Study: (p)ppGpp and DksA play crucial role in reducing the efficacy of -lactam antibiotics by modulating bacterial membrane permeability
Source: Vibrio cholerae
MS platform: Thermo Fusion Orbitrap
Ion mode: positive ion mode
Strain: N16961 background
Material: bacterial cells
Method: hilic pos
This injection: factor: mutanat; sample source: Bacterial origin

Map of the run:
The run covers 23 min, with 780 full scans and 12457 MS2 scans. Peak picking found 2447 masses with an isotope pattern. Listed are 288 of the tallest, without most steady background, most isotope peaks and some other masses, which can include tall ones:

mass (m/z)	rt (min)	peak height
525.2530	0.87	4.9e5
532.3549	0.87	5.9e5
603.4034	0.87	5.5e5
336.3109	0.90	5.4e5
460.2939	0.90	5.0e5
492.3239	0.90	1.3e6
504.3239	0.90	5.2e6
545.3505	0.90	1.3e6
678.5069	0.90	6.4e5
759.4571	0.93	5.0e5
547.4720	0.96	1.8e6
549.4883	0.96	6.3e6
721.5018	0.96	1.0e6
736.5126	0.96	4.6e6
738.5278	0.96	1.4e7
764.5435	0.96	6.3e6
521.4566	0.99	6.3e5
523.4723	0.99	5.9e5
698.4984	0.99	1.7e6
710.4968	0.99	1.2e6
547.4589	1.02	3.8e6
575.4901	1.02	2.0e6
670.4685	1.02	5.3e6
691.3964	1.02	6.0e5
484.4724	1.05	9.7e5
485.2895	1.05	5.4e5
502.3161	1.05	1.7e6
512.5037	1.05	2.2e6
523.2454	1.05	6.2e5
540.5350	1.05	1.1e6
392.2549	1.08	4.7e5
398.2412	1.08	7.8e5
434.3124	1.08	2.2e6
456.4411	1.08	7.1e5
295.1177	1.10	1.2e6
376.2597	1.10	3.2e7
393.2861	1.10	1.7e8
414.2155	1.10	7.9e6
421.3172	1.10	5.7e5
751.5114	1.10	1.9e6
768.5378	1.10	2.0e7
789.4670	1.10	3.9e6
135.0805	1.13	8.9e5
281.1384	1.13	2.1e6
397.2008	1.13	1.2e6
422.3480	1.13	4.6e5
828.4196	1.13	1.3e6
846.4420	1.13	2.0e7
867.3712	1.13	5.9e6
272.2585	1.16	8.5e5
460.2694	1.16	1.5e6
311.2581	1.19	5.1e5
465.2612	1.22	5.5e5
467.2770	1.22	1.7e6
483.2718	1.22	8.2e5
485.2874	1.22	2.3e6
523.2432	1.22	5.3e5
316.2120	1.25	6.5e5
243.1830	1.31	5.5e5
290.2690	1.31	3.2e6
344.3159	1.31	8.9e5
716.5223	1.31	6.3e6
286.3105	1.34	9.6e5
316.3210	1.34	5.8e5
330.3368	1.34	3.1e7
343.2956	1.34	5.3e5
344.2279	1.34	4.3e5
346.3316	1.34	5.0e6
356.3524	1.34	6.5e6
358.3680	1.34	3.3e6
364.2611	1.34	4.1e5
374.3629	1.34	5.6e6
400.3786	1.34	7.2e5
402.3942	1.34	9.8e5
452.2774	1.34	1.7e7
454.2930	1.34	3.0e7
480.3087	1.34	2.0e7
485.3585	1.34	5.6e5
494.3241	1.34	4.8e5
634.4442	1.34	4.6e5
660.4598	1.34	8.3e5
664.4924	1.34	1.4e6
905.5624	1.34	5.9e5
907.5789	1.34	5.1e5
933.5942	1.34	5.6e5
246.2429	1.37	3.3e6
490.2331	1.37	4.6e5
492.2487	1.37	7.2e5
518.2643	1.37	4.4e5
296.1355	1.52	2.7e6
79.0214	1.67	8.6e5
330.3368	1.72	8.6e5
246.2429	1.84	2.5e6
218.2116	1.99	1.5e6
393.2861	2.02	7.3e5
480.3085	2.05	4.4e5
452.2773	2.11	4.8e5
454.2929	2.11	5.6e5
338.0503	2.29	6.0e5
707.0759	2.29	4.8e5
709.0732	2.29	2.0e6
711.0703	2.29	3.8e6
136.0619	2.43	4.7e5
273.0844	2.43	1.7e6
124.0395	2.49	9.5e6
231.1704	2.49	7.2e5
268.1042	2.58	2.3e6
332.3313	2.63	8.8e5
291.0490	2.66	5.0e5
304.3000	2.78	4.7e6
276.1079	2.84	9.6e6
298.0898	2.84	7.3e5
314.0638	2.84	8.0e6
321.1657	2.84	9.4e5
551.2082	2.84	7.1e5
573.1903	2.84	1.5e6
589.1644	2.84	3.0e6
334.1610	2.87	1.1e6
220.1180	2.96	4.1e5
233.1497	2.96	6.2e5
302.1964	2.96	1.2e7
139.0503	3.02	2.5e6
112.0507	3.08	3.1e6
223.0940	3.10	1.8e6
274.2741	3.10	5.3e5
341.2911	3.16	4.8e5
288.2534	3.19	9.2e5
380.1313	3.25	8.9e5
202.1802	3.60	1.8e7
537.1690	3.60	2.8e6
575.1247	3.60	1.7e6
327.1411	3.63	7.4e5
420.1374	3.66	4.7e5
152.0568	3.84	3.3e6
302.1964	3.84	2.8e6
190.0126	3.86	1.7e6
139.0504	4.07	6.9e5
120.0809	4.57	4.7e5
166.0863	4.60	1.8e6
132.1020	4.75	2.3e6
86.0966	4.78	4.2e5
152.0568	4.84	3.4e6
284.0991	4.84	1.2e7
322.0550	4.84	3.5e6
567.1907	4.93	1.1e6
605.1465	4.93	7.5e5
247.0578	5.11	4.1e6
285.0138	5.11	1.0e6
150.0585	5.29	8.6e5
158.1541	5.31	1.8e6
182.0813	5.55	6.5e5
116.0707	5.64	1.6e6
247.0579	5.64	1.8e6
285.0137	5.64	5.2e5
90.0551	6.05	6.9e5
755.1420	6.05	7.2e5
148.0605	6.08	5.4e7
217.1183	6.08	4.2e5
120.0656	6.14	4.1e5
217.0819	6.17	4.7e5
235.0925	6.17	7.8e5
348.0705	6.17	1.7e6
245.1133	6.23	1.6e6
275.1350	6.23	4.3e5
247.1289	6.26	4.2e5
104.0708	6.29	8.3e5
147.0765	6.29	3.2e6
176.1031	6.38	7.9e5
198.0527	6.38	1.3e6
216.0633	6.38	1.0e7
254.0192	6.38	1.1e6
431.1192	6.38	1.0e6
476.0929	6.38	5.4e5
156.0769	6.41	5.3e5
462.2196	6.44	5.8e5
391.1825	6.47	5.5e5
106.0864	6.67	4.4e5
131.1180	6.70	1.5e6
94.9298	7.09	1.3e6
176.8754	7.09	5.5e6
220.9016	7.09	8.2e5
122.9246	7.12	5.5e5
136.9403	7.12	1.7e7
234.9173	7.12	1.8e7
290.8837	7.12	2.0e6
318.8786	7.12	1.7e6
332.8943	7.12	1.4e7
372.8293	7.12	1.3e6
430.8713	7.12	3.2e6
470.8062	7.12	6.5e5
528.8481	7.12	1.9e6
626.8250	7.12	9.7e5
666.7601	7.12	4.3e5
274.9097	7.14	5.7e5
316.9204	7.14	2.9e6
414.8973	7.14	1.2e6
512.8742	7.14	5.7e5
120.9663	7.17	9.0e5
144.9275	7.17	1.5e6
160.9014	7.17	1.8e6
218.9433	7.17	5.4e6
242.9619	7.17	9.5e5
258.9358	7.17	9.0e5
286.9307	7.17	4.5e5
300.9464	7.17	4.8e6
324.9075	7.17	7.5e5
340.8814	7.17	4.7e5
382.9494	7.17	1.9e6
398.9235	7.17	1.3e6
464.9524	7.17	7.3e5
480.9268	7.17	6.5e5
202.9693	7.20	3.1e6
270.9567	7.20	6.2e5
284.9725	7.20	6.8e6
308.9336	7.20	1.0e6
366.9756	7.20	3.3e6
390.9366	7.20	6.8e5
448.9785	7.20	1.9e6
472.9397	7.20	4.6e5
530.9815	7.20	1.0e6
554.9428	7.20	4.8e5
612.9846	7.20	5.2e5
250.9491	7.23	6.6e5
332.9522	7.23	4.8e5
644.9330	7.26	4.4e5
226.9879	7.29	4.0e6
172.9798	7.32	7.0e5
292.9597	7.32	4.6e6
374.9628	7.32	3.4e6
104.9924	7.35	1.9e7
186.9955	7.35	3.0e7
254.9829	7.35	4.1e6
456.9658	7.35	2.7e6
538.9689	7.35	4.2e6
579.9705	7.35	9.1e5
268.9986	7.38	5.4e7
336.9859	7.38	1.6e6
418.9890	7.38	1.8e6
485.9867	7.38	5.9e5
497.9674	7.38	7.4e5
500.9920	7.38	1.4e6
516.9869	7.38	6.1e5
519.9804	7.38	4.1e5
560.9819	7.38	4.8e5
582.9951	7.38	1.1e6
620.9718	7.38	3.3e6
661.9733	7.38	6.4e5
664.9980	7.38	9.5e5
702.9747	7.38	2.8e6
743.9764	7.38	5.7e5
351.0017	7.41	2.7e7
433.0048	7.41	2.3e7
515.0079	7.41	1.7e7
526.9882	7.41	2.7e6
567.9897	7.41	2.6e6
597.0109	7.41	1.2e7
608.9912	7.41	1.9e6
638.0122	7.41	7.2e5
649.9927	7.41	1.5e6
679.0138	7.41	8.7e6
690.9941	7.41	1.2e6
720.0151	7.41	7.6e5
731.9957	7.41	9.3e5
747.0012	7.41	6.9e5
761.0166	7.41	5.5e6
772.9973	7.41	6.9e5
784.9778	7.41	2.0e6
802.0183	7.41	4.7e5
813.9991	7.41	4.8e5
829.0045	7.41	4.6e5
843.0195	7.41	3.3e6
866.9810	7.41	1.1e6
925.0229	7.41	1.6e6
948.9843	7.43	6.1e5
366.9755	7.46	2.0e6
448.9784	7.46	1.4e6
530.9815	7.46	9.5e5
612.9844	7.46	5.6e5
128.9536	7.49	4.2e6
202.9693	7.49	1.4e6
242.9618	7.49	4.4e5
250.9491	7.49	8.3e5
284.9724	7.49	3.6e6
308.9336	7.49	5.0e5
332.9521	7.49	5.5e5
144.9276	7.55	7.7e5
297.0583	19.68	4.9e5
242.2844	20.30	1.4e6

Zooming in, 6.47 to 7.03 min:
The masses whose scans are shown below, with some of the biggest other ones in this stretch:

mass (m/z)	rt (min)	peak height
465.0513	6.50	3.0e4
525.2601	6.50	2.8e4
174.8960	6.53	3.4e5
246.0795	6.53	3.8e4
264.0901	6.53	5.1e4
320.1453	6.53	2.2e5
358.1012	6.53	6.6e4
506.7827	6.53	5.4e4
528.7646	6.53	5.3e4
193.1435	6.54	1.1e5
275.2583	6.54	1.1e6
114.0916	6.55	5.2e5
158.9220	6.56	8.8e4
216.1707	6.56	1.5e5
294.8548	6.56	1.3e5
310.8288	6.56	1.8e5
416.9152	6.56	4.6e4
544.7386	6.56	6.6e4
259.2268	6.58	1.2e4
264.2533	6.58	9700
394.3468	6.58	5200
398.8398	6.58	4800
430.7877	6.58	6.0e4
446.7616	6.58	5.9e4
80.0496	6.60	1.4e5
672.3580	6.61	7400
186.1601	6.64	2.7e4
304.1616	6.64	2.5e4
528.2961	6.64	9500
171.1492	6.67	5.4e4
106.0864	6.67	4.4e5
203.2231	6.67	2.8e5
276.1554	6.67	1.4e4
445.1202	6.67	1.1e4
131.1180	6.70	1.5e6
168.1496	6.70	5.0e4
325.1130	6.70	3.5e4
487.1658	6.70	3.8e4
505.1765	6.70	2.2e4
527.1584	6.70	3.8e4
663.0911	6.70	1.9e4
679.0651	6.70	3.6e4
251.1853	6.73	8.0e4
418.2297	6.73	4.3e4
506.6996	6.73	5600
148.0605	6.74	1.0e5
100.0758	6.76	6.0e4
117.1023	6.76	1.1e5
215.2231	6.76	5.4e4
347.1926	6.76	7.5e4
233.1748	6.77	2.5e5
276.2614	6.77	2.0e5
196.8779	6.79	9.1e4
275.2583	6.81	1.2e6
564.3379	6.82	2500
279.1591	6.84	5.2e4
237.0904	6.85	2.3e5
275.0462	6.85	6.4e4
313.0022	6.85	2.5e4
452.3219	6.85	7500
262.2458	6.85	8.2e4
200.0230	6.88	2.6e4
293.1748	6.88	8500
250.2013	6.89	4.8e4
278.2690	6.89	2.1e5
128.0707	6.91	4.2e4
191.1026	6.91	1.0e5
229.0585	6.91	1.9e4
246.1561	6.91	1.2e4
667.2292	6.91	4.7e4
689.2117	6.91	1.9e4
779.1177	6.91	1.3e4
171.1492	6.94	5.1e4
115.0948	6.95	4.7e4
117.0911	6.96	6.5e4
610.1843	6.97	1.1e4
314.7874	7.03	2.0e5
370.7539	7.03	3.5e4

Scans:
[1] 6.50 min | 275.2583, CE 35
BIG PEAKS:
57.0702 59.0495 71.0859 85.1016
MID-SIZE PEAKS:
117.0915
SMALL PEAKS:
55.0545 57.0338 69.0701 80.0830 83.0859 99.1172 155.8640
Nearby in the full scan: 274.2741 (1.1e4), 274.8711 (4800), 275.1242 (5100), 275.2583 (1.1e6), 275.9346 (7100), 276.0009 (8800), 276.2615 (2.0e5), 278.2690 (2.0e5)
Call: Ion C16H35O3+, likely [M+H]+ of C16H34O3; structure open.
Fragment ions:
- 57.0702 C4H9+
- 59.0495 C3H7O+
- 71.0859 C5H11+
- 85.1016 C6H13+
- 117.0915 C6H13O2+
Structure candidates for C16H34O3 [M+H]+, most likely first:
- 1-(1-decoxypropan-2-yloxy)propan-2-ol, CCCCCCCCCCOCC(C)OCC(C)O (0.11)
- CC(C)CCCC(C)CCOCC(C)OCC(C)O (in silico) (0.08)
- none of these (0.81)

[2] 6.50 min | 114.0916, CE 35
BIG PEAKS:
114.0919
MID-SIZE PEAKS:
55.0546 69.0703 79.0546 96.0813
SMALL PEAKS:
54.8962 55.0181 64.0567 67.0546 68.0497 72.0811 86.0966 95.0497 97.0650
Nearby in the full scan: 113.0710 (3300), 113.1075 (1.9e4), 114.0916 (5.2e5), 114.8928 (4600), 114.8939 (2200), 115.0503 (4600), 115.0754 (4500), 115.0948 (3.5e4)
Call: The ion is C6H12NO+.
Fragment ions:
- 55.0181 C3H3O+
- 55.0546 C4H7+
- 67.0546 C5H7+
- 68.0497 C4H6N+
- 69.0703 C5H9+
- 72.0811 C4H10N+
- 79.0546 C6H7+
- 86.0966 C5H12N+
- 96.0813 C6H10N+
- 97.0650 C6H9O+
- 114.0919 C6H12NO+ precursor

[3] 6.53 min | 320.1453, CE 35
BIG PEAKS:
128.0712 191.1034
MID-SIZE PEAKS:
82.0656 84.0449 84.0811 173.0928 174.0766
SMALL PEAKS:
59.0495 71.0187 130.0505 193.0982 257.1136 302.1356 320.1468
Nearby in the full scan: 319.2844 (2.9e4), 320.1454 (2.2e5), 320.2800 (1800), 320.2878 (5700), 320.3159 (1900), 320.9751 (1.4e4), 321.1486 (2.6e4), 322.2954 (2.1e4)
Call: The ion is C12H22N3O7+. Class: Carboxylic acids and derivatives.
Fragment ions:
- 82.0656 C5H8N+
- 84.0449 C4H6NO+
- 84.0811 C5H10N+
- 128.0712 C6H10NO2+
- 130.0505 C5H8NO3+
- 173.0928 C7H13N2O3+
- 174.0766 C7H12NO4+
- 191.1034 C7H15N2O4+
- 320.1468 C12H22N3O7+ precursor

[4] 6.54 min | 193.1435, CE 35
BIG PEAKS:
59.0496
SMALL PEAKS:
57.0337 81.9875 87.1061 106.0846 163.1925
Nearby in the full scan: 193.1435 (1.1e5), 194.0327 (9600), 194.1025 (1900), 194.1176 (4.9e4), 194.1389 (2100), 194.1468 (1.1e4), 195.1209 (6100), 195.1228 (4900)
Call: The ion is C9H21O4+.
Fragment ions:
- 57.0337 C3H5O+
- 59.0496 C3H7O+
Structure candidates for C9H20O4 [M+H]+, most likely first:
- 2-[2-(2-hydroxypropoxy)propoxy]propan-1-ol, CC(O)COC(C)COC(C)CO (0.26)
- 3-[3-(3-hydroxypropoxy)propoxy]propan-1-ol, OCCCOCCCOCCCO (0.12)
- CC(CO)OCCCOCCCO (in silico) (0.04)
- none of these (0.58)

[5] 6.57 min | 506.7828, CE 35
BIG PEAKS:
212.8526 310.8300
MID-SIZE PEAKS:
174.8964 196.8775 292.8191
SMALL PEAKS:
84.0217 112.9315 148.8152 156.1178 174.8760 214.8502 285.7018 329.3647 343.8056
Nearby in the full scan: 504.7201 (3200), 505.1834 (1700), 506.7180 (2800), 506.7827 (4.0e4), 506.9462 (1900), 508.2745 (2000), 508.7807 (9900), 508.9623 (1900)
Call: Reads as inorganic or metal-containing ion.

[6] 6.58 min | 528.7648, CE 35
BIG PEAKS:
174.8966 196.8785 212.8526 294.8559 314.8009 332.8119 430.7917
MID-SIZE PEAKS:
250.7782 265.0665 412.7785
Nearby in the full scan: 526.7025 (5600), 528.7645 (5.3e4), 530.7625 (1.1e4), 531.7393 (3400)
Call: Reads as inorganic or metal-containing ion.

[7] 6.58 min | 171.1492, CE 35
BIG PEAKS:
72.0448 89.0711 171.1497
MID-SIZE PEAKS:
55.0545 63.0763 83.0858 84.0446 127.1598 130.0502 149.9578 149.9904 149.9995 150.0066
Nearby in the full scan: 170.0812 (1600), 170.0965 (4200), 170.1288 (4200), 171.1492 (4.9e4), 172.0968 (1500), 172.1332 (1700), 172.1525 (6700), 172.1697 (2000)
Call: Ion C9H19N2O+, likely [M+H]+ of C9H18N2O; structure open.
Fragment ions:
- 55.0545 C4H7+
- 72.0448 C3H6NO+
- 83.0858 C6H11+
- 84.0446 C4H6NO+
- 89.0711 C3H9N2O+
- 171.1497 C9H19N2O+ precursor
Structure candidates for C9H18N2O [M+H]+, most likely first:
- 3-Cyclohexyl-1,1-dimethylurea, CN(C)C(=O)NC1CCCCC1 (0.25)
- none of these (0.75)

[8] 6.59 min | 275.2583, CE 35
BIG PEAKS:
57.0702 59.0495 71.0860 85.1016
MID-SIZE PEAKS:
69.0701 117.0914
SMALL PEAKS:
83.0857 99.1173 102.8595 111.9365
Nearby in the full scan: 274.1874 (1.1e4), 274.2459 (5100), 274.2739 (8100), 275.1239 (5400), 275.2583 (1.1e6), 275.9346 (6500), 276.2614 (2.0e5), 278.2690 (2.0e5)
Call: Ion C16H35O3+, likely [M+H]+ of C16H34O3; structure open.
Fragment ions:
- 57.0702 C4H9+
- 59.0495 C3H7O+
- 69.0701 C5H9+
- 71.0860 C5H11+
- 83.0857 C6H11+
- 85.1016 C6H13+
- 117.0914 C6H13O2+
Structure candidates for C16H34O3 [M+H]+, most likely first:
- 1-(1-decoxypropan-2-yloxy)propan-2-ol, CCCCCCCCCCOCC(C)OCC(C)O (0.11)
- CC(C)CCCC(C)CCOCC(C)OCC(C)O (in silico) (0.08)
- none of these (0.81)

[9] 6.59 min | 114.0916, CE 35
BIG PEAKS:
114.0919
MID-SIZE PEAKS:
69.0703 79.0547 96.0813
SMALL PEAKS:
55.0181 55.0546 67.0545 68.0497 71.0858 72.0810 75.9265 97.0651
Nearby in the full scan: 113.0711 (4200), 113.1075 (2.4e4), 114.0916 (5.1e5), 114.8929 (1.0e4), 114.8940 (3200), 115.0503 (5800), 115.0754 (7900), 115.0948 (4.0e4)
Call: The ion is C6H12NO+.
Fragment ions:
- 55.0181 C3H3O+
- 55.0546 C4H7+
- 67.0545 C5H7+
- 68.0497 C4H6N+
- 69.0703 C5H9+
- 71.0858 C5H11+
- 72.0810 C4H10N+
- 79.0547 C6H7+
- 96.0813 C6H10N+
- 97.0651 C6H9O+
- 114.0919 C6H12NO+ precursor

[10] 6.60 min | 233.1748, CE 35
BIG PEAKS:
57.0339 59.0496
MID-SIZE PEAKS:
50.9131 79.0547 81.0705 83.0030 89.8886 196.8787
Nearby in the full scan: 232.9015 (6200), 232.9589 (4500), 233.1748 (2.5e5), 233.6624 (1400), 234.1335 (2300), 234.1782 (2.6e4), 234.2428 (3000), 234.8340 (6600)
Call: The ion is C12H25O4+.
Fragment ions:
- 57.0339 C3H5O+
- 59.0496 C3H7O+
- 79.0547 C6H7+
- 81.0705 C6H9+
Structure candidates, most likely first:
- C=CCOCC(C)OCC(C)OCC(C)O as [M+H]+ (0.05)
- Tetrapropylene glycol, CC(O)COC(C)COC(C)COC(C)CO as [M+H-H2O]+ (0.05)
- none of these (0.90)

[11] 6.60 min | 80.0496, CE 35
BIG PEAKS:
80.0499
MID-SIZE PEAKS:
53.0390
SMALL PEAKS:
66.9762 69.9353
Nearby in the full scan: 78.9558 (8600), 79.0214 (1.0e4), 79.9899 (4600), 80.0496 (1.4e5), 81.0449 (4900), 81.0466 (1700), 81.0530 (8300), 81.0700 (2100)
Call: The ion is C5H6N+.
Fragment ions:
- 53.0390 C4H5+
- 80.0499 C5H6N+ precursor

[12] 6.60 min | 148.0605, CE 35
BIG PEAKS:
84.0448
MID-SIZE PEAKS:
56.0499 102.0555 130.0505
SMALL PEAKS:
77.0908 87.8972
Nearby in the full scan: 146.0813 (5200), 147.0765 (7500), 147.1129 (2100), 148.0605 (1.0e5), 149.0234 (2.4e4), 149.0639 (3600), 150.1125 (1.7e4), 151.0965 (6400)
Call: Best structure, with high confidence: glutamic acid, NC(CCC(=O)O)C(=O)O (C5H9NO4, [M+H]+). Class: Carboxylic acids and derivatives.
Fragment ions:
- 56.0499 C3H6N+
- 84.0448 C4H6NO+
- 102.0555 C4H8NO2+
- 130.0505 C5H8NO3+
Structure candidates for C5H9NO4 [M+H]+, most likely first:
- glutamic acid, NC(CCC(=O)O)C(=O)O (0.93)
- none of these (0.07)

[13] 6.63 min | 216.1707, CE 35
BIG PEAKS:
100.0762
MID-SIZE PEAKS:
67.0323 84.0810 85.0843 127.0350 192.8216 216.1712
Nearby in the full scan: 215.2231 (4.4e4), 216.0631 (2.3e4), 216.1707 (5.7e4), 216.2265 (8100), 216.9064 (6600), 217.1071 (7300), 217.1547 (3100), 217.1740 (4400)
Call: The ion is C10H22N3O2+.
Fragment ions:
- 84.0810 C5H10N+
- 100.0762 C5H10NO+
- 216.1712 C10H22N3O2+ precursor

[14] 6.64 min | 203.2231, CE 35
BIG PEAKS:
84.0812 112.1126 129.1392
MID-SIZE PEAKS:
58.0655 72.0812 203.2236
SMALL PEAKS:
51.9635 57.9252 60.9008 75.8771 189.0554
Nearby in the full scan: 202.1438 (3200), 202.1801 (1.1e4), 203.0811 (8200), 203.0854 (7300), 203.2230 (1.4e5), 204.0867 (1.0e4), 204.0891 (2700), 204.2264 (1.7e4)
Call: C10H26N4, seen as [M+H]+. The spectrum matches Spermine, C(CCNCCCN)CNCCCN (MSI level 2).
Fragment ions:
- 58.0655 C3H8N+
- 72.0812 C4H10N+
- 84.0812 C5H10N+
- 129.1392 C7H17N2+ (*CCCCNCCCN)
- 203.2236 C10H27N4+ precursor

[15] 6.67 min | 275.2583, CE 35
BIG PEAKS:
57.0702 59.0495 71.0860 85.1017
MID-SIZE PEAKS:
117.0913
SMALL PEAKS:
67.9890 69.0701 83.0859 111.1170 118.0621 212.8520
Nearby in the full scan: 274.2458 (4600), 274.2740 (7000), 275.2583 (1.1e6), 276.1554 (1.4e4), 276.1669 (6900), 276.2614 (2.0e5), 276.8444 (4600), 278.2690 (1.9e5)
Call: Ion C16H35O3+, likely [M+H]+ of C16H34O3; structure open.
Fragment ions:
- 57.0702 C4H9+
- 59.0495 C3H7O+
- 71.0860 C5H11+
- 85.1017 C6H13+
- 117.0913 C6H13O2+
Structure candidates for C16H34O3 [M+H]+, most likely first:
- 1-(1-decoxypropan-2-yloxy)propan-2-ol, CCCCCCCCCCOCC(C)OCC(C)O (0.11)
- CC(C)CCCC(C)CCOCC(C)OCC(C)O (in silico) (0.08)
- none of these (0.81)

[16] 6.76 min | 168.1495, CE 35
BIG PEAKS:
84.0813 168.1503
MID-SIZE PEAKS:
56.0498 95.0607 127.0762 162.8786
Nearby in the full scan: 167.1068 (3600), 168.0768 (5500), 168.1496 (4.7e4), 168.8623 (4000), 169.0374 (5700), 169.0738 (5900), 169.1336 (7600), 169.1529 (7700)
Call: The ion is C9H18N3+.
Fragment ions:
- 56.0498 C3H6N+
- 84.0813 C5H10N+
- 95.0607 C5H7N2+
- 168.1503 C9H18N3+ precursor

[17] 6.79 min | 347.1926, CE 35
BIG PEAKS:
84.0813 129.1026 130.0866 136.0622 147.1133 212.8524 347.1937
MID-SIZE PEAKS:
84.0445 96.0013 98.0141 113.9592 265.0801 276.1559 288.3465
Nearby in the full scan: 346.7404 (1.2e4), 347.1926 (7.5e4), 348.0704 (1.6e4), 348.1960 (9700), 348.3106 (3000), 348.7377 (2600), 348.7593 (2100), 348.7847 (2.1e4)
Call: Ion C14H27N4O6+, likely [M+H]+ of C14H26N4O6; structure open.
Fragment ions:
- 84.0445 C4H6NO+
- 84.0813 C5H10N+
- 129.1026 C6H13N2O+
- 130.0866 C6H12NO2+
- 147.1133 C6H15N2O2+
- 276.1559 C11H22N3O5+
- 347.1937 C14H27N4O6+ precursor

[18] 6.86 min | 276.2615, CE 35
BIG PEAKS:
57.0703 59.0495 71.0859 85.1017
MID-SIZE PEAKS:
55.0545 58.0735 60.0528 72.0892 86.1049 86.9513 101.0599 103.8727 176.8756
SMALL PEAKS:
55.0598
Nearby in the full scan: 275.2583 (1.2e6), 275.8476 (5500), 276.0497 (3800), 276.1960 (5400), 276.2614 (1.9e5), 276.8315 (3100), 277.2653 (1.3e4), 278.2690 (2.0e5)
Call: Ion C16H35O3+, likely [M+H]+ of C16H34O3; structure open. What was isolated is the M+1 isotope of that ion.

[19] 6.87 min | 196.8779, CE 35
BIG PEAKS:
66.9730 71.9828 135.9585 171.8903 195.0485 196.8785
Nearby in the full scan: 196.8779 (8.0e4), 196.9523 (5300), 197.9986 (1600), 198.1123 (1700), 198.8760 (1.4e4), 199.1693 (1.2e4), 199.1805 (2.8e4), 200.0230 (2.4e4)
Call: Reads as inorganic or metal-containing ion.

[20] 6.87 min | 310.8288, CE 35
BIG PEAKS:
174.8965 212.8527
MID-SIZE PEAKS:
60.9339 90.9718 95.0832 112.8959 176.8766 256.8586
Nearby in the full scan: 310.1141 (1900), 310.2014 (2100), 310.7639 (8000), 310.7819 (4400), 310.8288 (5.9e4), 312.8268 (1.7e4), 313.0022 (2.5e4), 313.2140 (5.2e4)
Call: Reads as inorganic or metal-containing ion. This scan alone may not settle the call.

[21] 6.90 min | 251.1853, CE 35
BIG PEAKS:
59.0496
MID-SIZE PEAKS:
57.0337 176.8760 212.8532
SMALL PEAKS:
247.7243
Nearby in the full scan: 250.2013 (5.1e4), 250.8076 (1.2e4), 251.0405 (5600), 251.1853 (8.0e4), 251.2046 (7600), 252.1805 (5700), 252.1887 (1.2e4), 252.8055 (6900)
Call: Tentatively Tetrapropylene glycol, CC(O)COC(C)COC(C)COC(C)CO (C12H26O5, [M+H]+).
Fragment ions:
- 57.0337 C3H5O+
- 59.0496 C3H7O+
Structure candidates for C12H26O5 [M+H]+, most likely first:
- Tetrapropylene glycol, CC(O)COC(C)COC(C)COC(C)CO (0.53)
- CC(O)COC(C)COCC(C)OCC(C)O (0.06)
- 1-[2-[2-(2-hydroxypropoxy)propoxy]propoxy]propan-2-ol, CC(O)COCC(C)OCC(C)OCC(C)O (0.05)
- CC(O)COCC(C)OC(C)COCC(C)O (0.05)
- 3-[3-[3-(3-hydroxypropoxy)propoxy]propoxy]propan-1-ol, OCCCOCCCOCCCOCCCO (0.05)
- none of these (0.26)

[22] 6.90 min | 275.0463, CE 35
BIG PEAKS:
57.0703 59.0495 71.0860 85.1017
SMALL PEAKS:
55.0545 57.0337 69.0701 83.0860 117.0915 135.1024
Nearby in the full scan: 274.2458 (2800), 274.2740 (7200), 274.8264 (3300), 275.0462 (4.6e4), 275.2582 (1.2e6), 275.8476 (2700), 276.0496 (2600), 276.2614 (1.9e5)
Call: Ion C8H16KN2O4S+, likely [M+K]+ of C8H16N2O4S; structure open. Another ion of the same compound would help confirm this. The spectrum may be mixed.
Fragment ions:
- 57.0703 C4H9+
- 59.0495 C3H7O+
- 71.0860 C5H11+
- 85.1017 C6H13+
- 117.0915 C6H13O2+

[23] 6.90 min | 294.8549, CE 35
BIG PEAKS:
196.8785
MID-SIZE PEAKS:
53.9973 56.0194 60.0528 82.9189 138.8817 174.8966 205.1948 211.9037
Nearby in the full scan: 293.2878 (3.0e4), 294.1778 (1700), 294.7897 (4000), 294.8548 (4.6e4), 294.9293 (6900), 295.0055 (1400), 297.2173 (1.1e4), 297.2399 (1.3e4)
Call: Reads as inorganic or metal-containing ion.

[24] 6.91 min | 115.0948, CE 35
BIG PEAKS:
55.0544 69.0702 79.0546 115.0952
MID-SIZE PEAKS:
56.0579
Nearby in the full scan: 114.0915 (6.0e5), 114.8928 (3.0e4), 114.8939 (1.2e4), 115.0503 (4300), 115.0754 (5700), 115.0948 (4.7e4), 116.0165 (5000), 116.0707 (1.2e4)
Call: The ion is C6H12NO+. What was isolated is the M+1 isotope of that ion. The spectrum may be mixed.

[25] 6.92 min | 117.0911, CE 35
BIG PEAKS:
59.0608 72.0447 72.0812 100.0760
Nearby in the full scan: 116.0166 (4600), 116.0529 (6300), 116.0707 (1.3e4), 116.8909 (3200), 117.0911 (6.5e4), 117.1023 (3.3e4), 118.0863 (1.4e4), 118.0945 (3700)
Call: Ion C6H13O2+, likely [M+H]+ of C6H12O2; structure open. Much of the strong signal is not assigned to this ion.

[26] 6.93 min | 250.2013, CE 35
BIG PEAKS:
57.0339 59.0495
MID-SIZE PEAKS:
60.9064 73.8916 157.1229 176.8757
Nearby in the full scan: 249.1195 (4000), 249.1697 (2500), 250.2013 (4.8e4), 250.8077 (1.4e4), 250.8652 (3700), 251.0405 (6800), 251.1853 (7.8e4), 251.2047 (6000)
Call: Ion formula probably C12H28NO4+.
Fragment ions:
- 57.0339 C3H5O+
- 59.0495 C3H7O+
- 157.1229 C9H17O2+
Structure candidates for C12H24O4 [M+NH4]+, most likely first:
- C=CCOCC(C)OCC(C)OCC(C)O (0.31)
- 2-[2-(2-prop-2-enoxypropoxy)propoxy]propan-1-ol, C=CCOC(C)COC(C)COC(C)CO (0.05)
- none of these (0.64)

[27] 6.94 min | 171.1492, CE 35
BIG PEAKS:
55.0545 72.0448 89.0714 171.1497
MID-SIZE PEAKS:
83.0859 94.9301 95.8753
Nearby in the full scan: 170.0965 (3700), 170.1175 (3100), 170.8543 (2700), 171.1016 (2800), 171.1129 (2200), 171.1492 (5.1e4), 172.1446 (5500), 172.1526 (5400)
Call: Tentatively 3-Cyclohexyl-1,1-dimethylurea, CN(C)C(=O)NC1CCCCC1 (C9H18N2O, [M+H]+).
Fragment ions:
- 55.0545 C4H7+
- 72.0448 C3H6NO+
- 83.0859 C6H11+
- 89.0714 C3H9N2O+
- 171.1497 C9H19N2O+ precursor
Structure candidates for C9H18N2O [M+H]+, most likely first:
- 3-Cyclohexyl-1,1-dimethylurea, CN(C)C(=O)NC1CCCCC1 (0.60)
- N,N,4,4,6-pentamethyl-5,6-dihydro-1,3-oxazin-2-amine, CC1CC(C)(C)N=C(N(C)C)O1 (0.05)
- none of these (0.35)

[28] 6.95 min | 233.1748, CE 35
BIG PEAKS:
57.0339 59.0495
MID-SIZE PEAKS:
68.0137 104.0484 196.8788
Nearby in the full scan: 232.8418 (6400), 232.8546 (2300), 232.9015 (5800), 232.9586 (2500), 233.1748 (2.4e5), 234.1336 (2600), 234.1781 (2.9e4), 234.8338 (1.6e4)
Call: Ion formula probably C12H25O4+.
Fragment ions:
- 57.0339 C3H5O+
- 59.0495 C3H7O+

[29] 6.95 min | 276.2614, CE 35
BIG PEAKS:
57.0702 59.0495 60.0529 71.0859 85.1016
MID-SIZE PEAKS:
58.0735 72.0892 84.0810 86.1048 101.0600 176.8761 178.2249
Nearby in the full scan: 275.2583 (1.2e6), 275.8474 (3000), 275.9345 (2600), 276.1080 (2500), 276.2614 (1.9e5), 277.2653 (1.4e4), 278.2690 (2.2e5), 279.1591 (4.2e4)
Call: No confident formula. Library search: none.

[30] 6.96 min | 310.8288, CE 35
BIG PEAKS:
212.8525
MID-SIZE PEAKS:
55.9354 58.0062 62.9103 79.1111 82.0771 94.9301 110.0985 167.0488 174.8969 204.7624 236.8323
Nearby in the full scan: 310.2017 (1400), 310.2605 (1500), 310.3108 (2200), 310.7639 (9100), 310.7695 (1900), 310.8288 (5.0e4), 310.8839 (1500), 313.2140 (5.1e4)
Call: Reads as inorganic or metal-containing ion.

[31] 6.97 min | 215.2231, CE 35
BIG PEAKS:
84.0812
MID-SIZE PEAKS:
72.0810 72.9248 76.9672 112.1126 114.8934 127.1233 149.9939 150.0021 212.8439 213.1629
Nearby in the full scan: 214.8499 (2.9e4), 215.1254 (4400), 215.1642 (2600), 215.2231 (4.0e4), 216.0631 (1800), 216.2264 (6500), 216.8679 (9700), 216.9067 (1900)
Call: Ion formula probably C11H27N4+.
Fragment ions:
- 72.0810 C4H10N+
- 84.0812 C5H10N+
- 112.1126 C7H14N+
- 127.1233 C7H15N2+
Structure candidates for C11H26N4 [M+H]+, most likely first:
- 1,4,8,12-tetrazacyclopentadecane, C1CNCCCNCCNCCCNC1 (0.15)
- 1,4,7,11-tetrazacyclopentadecane, C1CCNCCNCCNCCCNC1 (0.05)
- none of these (0.80)

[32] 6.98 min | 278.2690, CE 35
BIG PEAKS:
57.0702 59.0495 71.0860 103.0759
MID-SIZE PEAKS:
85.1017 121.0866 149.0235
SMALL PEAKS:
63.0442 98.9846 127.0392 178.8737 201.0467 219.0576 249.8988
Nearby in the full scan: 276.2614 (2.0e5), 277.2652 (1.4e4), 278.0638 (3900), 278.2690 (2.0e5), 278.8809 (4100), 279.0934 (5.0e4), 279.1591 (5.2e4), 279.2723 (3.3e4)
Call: Tentatively 1-[2-(2-methoxyethoxy)ethoxy]decane, CCCCCCCCCCOCCOCCOC or a related isomer (C15H32O3, [M+NH4]+).
Fragment ions:
- 57.0702 C4H9+
- 59.0495 C3H7O+
- 71.0860 C5H11+
- 85.1017 C6H13+
- 103.0759 C5H11O2+
- 121.0866 C5H13O3+

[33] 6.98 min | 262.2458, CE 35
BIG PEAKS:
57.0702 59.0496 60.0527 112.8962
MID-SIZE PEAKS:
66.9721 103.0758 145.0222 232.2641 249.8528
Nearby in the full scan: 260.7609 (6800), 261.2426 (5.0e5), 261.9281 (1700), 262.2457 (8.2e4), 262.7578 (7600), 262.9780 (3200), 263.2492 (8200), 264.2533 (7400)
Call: Tentatively 1-[2-(2-methoxyethoxy)ethoxy]decane, CCCCCCCCCCOCCOCCOC or a related isomer (C15H32O3, [M+H]+). What was isolated is the M+1 isotope of that ion.

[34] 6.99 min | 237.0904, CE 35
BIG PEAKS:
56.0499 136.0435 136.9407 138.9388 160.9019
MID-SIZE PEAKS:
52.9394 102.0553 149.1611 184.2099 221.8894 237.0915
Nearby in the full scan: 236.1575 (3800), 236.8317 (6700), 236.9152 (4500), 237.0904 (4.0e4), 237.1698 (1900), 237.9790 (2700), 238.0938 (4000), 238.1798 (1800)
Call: Comes out with scan 22, and together they fit one molecule, C8H16N2O4S, as [M+K]+ there and [M+H]+ here. So this ion is probably C8H17N2O4S+.

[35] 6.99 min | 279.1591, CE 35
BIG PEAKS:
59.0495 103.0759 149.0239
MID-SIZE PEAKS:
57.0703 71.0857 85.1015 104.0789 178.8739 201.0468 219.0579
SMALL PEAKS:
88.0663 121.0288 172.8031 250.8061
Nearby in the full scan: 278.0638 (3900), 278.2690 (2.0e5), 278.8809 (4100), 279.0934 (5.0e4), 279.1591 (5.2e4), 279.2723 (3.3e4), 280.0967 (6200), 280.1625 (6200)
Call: Ion C16H23O4+, likely [M+H]+ of C16H22O4; structure open. The spectrum may be mixed.
Fragment ions:
- 57.0703 C4H9+
- 59.0495 C3H7O+
- 71.0857 C5H11+
- 85.1015 C6H13+
- 103.0759 C5H11O2+
- 149.0239 C8H5O3+
Structure candidates for C16H22O4 [M+H]+, most likely first:
- Octyl hydrogen phthalate, CCCCCCCCOC(=O)c1ccccc1C(=O)O (0.16)
- Diisobutyl phthalate, CC(C)COC(=O)c1ccccc1C(=O)OCC(C)C (0.08)
- Dibutyl phthalate, CCCCOC(=O)c1ccccc1C(=O)OCCCC (0.06)
- none of these (0.70)

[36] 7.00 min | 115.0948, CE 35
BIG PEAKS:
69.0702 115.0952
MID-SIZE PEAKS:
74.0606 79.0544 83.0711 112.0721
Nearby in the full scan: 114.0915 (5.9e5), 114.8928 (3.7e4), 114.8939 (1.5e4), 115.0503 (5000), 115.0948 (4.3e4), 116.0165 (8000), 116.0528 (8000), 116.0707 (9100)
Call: The ion is C6H12NO+. What was isolated is the M+1 isotope of that ion. The spectrum may be mixed.

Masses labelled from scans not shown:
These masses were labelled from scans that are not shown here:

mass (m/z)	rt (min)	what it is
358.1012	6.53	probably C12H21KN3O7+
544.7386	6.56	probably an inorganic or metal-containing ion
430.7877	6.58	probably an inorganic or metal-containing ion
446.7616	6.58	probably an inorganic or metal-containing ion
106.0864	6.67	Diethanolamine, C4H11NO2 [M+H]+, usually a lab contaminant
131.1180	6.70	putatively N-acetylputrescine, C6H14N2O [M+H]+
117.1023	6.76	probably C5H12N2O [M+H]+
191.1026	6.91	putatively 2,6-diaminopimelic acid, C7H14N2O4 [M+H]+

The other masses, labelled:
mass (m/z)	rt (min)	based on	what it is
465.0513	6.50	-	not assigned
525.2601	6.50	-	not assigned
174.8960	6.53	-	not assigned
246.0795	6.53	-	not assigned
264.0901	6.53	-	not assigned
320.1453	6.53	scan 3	C12H22N3O7+
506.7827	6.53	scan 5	probably an inorganic or metal-containing ion
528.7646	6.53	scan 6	probably an inorganic or metal-containing ion
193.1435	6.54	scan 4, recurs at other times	C9H21O4+ (perhaps background, or a peak's tail)
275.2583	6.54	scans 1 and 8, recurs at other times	probably C16H34O3 [M+H]+ (perhaps background, or a peak's tail)
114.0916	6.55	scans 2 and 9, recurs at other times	C6H12NO+ (perhaps background, or a peak's tail)
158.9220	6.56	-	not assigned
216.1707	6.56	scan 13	C10H22N3O2+
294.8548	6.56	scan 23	probably an inorganic or metal-containing ion
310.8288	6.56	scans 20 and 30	probably an inorganic or metal-containing ion
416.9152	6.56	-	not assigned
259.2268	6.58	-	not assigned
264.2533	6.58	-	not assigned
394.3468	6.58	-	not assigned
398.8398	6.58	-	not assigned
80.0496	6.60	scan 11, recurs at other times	C5H6N+ (perhaps background, or a peak's tail)
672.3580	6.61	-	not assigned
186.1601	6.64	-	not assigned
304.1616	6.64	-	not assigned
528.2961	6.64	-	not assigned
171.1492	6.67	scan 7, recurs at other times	probably C9H18N2O [M+H]+ (perhaps background, or a peak's tail)
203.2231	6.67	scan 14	putatively Spermine, C10H26N4 [M+H]+
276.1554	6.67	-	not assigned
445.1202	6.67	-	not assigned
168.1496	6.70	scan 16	C9H18N3+
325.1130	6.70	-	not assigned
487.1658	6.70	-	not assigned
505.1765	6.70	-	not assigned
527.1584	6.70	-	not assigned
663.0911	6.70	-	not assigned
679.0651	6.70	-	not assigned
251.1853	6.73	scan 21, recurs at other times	tentatively Tetrapropylene glycol, C12H26O5 [M+H]+, usually a lab contaminant (perhaps background, or a peak's tail)
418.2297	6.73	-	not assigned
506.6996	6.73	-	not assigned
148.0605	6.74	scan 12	glutamic acid, C5H9NO4 [M+H]+
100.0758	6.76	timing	probably [M+H-NH3]+ of the molecule that gives 117.1023 (C5H12N2O)
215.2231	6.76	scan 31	tentatively C11H27N4+
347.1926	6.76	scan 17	probably C14H26N4O6 [M+H]+
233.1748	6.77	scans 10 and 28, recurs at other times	C12H25O4+ (perhaps background, or a peak's tail)
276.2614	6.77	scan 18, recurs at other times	perhaps an isotope peak of C16H35O3+ (perhaps background, or a peak's tail)
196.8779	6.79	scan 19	probably an inorganic or metal-containing ion
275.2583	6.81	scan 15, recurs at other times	probably C16H34O3 [M+H]+ (perhaps background, or a peak's tail)
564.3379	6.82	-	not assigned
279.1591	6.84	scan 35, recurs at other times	probably C16H22O4 [M+H]+ (the spectrum may be mixed) (perhaps background, or a peak's tail)
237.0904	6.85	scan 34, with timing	probably [M+H]+ of the molecule that gives 275.0462 (C8H16N2O4S)
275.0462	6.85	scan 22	probably C8H16N2O4S [M+K]+ (the spectrum may be mixed)
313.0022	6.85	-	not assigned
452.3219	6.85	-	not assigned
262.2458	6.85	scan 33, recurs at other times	perhaps an isotope peak of C15H33O3+ (perhaps background, or a peak's tail)
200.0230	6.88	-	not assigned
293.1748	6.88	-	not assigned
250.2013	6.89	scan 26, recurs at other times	tentatively C12H28NO4+ (perhaps background, or a peak's tail)
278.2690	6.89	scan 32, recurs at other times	tentatively 1-[2-(2-methoxyethoxy)ethoxy]decane or an isomer, C15H32O3 [M+NH4]+, usually a lab contaminant (perhaps background, or a peak's tail)
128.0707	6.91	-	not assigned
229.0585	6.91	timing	probably [M+K]+ of the molecule that gives 191.1026 (putatively 2,6-diaminopimelic acid)
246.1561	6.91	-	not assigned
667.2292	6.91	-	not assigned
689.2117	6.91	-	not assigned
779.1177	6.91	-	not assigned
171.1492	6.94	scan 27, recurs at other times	tentatively 3-Cyclohexyl-1,1-dimethylurea, C9H18N2O [M+H]+ (perhaps background, or a peak's tail)
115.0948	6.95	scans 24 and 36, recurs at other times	perhaps an isotope peak of C6H12NO+ (perhaps background, or a peak's tail)
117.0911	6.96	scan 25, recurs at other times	probably C6H12O2 [M+H]+ (the spectrum may be mixed) (perhaps background, or a peak's tail)
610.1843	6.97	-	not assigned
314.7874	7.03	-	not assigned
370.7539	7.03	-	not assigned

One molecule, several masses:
- At 6.76 min, 2 masses probably come from one molecule, C5H12N2O: 117.1023 [M+H]+ and 100.0758 [M+H-NH3]+.
- At 6.85 min, 2 masses probably come from one molecule, C8H16N2O4S: 275.0462 [M+K]+ and 237.0904 [M+H]+.
- At 6.91 min, 2 masses probably come from one molecule, putatively 2,6-diaminopimelic acid (C7H14N2O4): 191.1026 [M+H]+ and 229.0585 [M+K]+.